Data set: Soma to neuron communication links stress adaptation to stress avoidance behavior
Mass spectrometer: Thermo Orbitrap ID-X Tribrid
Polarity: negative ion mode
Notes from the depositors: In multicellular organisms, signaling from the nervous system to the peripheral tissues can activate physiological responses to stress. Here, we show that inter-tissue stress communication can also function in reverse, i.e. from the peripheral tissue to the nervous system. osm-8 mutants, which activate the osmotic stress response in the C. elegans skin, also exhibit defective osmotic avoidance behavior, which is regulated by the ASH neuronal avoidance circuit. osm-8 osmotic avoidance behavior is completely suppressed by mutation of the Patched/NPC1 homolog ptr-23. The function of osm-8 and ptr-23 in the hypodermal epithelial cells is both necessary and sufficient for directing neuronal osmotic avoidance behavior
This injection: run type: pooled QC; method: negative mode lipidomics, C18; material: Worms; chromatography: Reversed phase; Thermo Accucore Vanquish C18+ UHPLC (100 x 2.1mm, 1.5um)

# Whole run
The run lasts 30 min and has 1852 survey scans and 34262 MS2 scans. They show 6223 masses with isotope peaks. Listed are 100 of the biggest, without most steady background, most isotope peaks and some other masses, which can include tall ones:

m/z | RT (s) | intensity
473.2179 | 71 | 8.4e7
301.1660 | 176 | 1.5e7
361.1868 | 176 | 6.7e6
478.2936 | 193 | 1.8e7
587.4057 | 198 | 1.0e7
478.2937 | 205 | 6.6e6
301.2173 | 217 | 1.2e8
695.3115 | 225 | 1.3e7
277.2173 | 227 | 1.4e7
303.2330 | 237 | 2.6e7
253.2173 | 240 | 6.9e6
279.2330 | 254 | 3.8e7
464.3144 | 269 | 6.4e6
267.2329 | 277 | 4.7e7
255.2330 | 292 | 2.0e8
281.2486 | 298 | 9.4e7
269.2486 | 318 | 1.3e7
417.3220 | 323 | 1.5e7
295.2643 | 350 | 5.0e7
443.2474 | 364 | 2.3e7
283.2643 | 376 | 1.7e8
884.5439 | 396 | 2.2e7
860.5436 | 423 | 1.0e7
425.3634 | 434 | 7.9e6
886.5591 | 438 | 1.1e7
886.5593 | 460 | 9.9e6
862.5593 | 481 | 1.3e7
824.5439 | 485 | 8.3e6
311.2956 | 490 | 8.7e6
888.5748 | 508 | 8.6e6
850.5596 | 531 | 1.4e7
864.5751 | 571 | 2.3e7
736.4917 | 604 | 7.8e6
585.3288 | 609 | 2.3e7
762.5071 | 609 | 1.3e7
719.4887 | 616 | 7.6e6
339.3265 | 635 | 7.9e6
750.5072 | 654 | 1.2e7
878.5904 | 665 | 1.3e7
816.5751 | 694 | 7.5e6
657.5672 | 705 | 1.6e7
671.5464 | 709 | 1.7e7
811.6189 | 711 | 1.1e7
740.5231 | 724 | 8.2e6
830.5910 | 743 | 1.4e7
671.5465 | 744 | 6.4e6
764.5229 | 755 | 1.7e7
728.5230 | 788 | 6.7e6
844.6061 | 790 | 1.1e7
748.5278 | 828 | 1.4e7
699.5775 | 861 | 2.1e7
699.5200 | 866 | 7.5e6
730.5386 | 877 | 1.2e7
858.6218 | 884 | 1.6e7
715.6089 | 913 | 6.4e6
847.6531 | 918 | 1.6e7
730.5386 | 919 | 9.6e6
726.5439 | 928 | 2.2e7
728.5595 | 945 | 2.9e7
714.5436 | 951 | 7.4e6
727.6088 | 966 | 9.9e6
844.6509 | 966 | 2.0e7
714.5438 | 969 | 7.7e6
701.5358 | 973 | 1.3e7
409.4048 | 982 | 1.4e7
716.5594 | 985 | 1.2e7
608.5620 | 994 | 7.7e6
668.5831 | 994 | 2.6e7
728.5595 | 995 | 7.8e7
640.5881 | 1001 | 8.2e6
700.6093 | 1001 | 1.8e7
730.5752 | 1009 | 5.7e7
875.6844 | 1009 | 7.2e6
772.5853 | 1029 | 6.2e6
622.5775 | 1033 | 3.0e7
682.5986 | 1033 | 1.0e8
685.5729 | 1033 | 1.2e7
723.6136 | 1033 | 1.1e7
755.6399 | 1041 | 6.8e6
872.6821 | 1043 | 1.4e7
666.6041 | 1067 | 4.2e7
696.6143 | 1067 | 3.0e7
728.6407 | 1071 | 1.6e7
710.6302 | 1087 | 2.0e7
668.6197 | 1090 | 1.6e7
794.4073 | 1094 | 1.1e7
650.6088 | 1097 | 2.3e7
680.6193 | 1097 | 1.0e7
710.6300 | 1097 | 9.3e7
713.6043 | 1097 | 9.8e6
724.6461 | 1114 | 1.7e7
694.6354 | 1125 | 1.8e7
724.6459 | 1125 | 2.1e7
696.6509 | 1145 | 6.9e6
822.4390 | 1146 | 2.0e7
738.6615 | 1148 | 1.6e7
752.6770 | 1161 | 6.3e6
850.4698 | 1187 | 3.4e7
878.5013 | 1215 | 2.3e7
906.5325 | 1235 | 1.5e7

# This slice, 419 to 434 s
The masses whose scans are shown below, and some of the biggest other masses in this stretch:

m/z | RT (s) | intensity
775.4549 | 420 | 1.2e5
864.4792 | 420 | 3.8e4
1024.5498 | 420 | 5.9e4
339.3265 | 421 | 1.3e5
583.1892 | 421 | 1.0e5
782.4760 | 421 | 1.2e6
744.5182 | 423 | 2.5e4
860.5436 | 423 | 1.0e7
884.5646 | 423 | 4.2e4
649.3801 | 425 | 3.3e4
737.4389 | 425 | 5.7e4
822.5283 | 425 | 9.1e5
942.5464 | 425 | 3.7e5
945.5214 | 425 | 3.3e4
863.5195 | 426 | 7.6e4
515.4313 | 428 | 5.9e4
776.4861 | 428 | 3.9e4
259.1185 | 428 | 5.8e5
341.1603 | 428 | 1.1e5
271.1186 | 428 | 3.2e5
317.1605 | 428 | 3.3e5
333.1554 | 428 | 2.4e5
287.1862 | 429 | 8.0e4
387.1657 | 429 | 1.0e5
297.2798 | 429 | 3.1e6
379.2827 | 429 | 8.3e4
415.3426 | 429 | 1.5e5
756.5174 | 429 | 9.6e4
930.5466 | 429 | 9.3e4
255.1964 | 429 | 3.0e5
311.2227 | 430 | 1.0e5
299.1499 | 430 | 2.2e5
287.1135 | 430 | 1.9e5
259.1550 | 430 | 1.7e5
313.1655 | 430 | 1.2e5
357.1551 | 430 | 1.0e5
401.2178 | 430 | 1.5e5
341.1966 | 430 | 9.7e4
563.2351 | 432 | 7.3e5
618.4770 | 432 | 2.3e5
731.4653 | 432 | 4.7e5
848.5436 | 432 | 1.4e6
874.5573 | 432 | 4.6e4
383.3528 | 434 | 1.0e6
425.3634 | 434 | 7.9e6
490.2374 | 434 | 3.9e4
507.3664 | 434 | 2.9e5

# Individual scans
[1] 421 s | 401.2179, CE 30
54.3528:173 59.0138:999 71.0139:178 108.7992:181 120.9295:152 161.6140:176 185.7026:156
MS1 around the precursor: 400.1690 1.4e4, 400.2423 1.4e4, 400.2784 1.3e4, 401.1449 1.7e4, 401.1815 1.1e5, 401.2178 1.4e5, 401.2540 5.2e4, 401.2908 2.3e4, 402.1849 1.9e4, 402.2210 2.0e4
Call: Assigned ions: 71.0139 C3H3O2-, 59.0138 C2H3O2-. Composition C20H33O8-; not identified further. The spectrum may be mixed.

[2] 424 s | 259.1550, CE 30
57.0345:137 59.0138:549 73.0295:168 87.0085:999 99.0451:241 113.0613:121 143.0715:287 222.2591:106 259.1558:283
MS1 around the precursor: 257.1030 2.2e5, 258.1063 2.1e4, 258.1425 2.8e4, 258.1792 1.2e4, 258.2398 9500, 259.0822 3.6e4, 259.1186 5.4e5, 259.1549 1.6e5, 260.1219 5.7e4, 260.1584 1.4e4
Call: Fragment formulas: 143.0715 C7H11O3-, 87.0085 C3H3O3-, 59.0138 C2H3O2-. Composition C13H23O5-; not identified further.

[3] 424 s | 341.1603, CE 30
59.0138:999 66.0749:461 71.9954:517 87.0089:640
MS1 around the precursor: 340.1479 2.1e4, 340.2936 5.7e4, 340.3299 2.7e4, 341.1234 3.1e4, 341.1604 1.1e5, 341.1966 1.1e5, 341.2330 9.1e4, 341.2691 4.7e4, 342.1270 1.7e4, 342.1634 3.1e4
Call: Composition C17H25O7-; not identified further.

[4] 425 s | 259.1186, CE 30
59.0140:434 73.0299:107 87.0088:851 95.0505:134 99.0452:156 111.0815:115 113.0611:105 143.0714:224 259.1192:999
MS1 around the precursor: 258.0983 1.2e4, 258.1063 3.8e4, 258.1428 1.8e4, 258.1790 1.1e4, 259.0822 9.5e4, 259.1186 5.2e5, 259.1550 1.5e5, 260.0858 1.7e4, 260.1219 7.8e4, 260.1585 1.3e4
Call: Assigned ions: 87.0088 C3H3O3-, 59.0140 C2H3O2-. Composition C12H19O6-; not identified further.

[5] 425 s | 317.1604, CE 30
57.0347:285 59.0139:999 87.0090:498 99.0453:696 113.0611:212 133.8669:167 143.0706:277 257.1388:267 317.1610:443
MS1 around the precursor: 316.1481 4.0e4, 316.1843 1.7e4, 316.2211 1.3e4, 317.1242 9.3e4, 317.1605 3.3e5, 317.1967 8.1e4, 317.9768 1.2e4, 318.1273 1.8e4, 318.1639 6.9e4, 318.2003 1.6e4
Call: Fragments: 99.0453 C5H7O2-, 59.0139 C2H3O2-. Composition C15H25O7-; not identified further.

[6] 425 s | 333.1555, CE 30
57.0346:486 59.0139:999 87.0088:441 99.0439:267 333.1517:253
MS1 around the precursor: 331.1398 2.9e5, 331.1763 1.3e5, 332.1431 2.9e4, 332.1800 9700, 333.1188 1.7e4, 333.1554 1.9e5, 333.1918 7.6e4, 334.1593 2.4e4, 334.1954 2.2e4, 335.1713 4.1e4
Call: Fragments: 59.0139 C2H3O2-, 57.0346 C3H5O-. Composition C15H25O8-; not identified further.

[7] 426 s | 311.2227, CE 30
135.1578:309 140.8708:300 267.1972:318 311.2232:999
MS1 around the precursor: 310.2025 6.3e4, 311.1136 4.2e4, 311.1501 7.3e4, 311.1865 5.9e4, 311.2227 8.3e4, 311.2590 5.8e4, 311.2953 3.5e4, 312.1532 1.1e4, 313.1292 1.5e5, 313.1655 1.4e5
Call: Tentative composition C18H31O4-. The spectrum may be mixed.

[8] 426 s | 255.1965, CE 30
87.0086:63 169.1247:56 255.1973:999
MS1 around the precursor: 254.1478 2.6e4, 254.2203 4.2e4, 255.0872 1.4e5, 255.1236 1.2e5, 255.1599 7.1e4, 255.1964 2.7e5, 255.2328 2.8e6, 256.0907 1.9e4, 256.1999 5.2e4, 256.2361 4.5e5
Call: Composition C15H27O3-; not identified further. A better scan would help confirm this. The spectrum may be mixed.
Ranked candidates for C15H28O3 [M-H]-:
CC1CCC(CCCC(C)(O)CC(=O)O)C1(C)C (0.14)
something else (0.86)

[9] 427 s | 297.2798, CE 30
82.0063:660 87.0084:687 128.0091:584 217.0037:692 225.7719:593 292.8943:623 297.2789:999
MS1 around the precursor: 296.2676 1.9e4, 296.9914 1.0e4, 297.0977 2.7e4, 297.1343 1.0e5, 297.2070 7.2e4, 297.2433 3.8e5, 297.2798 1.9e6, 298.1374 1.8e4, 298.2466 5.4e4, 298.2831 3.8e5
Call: Composition C19H37O2-; not identified further. A better scan would help confirm this. Much of the strong signal is not assigned to this ion.

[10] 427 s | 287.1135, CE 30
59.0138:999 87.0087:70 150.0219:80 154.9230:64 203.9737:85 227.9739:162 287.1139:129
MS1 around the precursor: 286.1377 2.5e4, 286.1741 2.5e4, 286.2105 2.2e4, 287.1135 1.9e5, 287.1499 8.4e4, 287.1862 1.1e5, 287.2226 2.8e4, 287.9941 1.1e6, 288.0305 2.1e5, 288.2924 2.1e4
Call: Peaks explained: 87.0087 C3H3O3-, 59.0138 C2H3O2-. Tentative composition C13H19O7-. The spectrum may be mixed.

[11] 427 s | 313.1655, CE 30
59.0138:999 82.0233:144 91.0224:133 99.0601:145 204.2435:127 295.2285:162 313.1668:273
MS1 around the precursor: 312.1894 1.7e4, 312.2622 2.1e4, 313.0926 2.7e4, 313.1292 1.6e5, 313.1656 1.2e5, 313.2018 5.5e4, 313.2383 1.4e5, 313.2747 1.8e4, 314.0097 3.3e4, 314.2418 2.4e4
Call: Tentative composition C16H25O6-. A better scan would help confirm this. The spectrum may be mixed.

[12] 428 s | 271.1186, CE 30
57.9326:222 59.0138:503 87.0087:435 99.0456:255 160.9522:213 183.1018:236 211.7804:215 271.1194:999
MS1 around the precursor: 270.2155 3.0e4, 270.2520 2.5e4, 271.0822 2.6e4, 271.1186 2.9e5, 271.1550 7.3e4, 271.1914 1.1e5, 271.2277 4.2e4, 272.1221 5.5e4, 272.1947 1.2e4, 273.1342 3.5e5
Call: Fragment formulas: 183.1018 C10H15O3-, 99.0456 C5H7O2-, 87.0087 C3H3O3-, 59.0138 C2H3O2-. Tentative composition C13H19O6-.

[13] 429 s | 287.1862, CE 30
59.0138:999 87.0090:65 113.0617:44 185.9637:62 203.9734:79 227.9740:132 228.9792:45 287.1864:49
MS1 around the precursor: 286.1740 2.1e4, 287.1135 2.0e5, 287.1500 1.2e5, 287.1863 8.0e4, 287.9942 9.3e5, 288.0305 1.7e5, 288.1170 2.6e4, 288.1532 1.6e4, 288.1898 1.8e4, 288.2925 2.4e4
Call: Tentative composition C15H27O5-. Another ion of the same compound would help confirm this. The spectrum may be mixed.

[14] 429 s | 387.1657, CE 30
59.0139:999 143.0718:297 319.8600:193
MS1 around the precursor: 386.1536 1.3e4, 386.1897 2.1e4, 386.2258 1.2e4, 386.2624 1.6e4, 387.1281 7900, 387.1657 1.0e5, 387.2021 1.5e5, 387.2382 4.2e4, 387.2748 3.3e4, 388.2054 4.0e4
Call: Peaks explained: 143.0718 C7H11O3-, 59.0139 C2H3O2-. Tentative composition C18H27O9-. The spectrum may be mixed.

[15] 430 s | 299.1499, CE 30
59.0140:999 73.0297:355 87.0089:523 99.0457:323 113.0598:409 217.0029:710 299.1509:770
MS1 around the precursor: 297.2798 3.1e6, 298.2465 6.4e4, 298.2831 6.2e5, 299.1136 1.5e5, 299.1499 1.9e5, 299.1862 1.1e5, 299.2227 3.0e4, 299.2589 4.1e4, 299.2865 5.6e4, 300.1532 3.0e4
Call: Composition C15H23O6-; not identified further. A better scan would help confirm this. The spectrum may be mixed.

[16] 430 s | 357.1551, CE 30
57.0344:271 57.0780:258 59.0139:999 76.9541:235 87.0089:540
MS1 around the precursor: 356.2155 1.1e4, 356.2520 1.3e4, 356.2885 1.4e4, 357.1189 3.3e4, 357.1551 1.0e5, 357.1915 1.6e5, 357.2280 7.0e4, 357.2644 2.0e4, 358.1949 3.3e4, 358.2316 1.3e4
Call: Composition C17H25O8-; not identified further. A better scan would help confirm this. The spectrum may be mixed.

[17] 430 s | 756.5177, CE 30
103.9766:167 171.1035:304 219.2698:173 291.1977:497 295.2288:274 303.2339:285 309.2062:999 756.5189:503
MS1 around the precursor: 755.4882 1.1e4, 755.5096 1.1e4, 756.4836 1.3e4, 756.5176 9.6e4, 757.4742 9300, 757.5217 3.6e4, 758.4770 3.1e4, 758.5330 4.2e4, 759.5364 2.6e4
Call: Fragment formulas: 309.2062 C18H29O4-, 171.1035 C9H15O3-. A weak lead: PE 36:3;O, C41H76NO9P, [M-H]-.

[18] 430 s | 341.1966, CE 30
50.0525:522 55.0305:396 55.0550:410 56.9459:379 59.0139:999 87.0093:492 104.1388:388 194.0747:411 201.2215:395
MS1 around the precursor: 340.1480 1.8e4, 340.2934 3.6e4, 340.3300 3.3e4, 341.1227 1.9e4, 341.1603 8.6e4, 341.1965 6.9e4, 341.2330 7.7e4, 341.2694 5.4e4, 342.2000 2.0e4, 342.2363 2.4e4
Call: Fragments: 87.0093 C3H3O3-, 59.0139 C2H3O2-, 55.0550 C4H7-. Tentative composition C18H29O6-. The spectrum may be mixed.

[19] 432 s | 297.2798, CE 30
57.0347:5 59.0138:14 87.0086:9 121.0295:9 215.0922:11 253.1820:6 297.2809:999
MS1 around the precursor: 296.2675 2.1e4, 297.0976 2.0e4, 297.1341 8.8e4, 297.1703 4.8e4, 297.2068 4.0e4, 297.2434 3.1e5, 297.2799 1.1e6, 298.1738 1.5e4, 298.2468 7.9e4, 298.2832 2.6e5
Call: Assigned ions: 59.0138 C2H3O2-, 57.0347 C3H5O-. Composition C19H37O2-; not identified further. Possibly formed in the source.

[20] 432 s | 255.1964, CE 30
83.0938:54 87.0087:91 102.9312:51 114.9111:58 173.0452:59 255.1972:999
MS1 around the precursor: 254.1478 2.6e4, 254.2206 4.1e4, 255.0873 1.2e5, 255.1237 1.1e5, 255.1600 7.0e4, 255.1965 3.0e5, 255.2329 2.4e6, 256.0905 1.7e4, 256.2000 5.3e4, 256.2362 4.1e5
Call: Tentative composition C15H27O3-. The spectrum may be mixed.

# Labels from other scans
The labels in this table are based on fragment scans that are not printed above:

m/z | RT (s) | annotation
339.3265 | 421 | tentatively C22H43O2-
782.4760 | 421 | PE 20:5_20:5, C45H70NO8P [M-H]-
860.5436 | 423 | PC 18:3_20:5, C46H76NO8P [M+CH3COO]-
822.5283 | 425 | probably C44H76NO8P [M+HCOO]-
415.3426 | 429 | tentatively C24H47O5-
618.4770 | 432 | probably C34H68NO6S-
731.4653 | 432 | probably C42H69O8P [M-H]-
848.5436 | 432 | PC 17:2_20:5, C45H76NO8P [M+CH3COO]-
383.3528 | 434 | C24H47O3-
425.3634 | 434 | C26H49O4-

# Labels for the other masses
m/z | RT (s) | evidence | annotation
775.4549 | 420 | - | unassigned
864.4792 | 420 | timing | probably [M-H+CH3COONa]- of the molecule that gives 782.4760 (PE 20:5_20:5)
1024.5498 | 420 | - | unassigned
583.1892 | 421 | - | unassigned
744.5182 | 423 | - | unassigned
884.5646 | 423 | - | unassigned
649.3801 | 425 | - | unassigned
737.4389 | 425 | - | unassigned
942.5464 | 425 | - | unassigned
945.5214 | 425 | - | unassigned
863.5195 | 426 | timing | probably [M+NO3]- of the molecule that gives 860.5436 (PC 18:3_20:5)
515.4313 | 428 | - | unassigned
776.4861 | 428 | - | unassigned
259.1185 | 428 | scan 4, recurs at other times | C12H19O6- (perhaps background, or a peak's tail)
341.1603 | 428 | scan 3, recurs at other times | C17H25O7- (perhaps background, or a peak's tail)
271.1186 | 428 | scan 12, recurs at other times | tentatively C13H19O6- (perhaps background, or a peak's tail)
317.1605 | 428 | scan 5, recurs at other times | C15H25O7- (perhaps background, or a peak's tail)
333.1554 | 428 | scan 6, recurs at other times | C15H25O8- (perhaps background, or a peak's tail)
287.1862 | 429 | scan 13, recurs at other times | tentatively C15H27O5- (the spectrum may be mixed) (perhaps background, or a peak's tail)
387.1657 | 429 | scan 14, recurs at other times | tentatively C18H27O9- (the spectrum may be mixed) (perhaps background, or a peak's tail)
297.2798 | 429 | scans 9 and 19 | probably C19H37O2- (the spectrum may be mixed)
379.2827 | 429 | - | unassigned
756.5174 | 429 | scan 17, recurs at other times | tentatively PE 36:3;O, C41H76NO9P [M-H]- (perhaps background, or a peak's tail)
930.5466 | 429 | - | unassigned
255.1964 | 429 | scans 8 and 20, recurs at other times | probably C15H27O3- (the spectrum may be mixed) (perhaps background, or a peak's tail)
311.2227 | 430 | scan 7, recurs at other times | tentatively C18H31O4- (the spectrum may be mixed) (perhaps background, or a peak's tail)
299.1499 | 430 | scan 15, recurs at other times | probably C15H23O6- (the spectrum may be mixed) (perhaps background, or a peak's tail)
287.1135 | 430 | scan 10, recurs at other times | tentatively C13H19O7- (the spectrum may be mixed) (perhaps background, or a peak's tail)
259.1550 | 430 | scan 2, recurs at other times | C13H23O5- (perhaps background, or a peak's tail)
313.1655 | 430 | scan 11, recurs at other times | tentatively C16H25O6- (the spectrum may be mixed) (perhaps background, or a peak's tail)
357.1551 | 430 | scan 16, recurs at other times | probably C17H25O8- (the spectrum may be mixed) (perhaps background, or a peak's tail)
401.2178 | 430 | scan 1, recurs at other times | C20H33O8- (the spectrum may be mixed) (perhaps background, or a peak's tail)
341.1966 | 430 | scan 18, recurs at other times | tentatively C18H29O6- (the spectrum may be mixed) (perhaps background, or a peak's tail)
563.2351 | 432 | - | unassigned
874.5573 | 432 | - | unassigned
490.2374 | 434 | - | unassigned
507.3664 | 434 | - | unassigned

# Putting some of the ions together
- At 421 s, 2 masses probably come from one molecule, PE 20:5_20:5 (C45H70NO8P): 782.4760 [M-H]- and 864.4792 [M-H+CH3COONa]-.
- At 423 s, 2 masses probably come from one molecule, PC 18:3_20:5 (C46H76NO8P): 860.5436 [M+CH3COO]- and 863.5195 [M+NO3]-.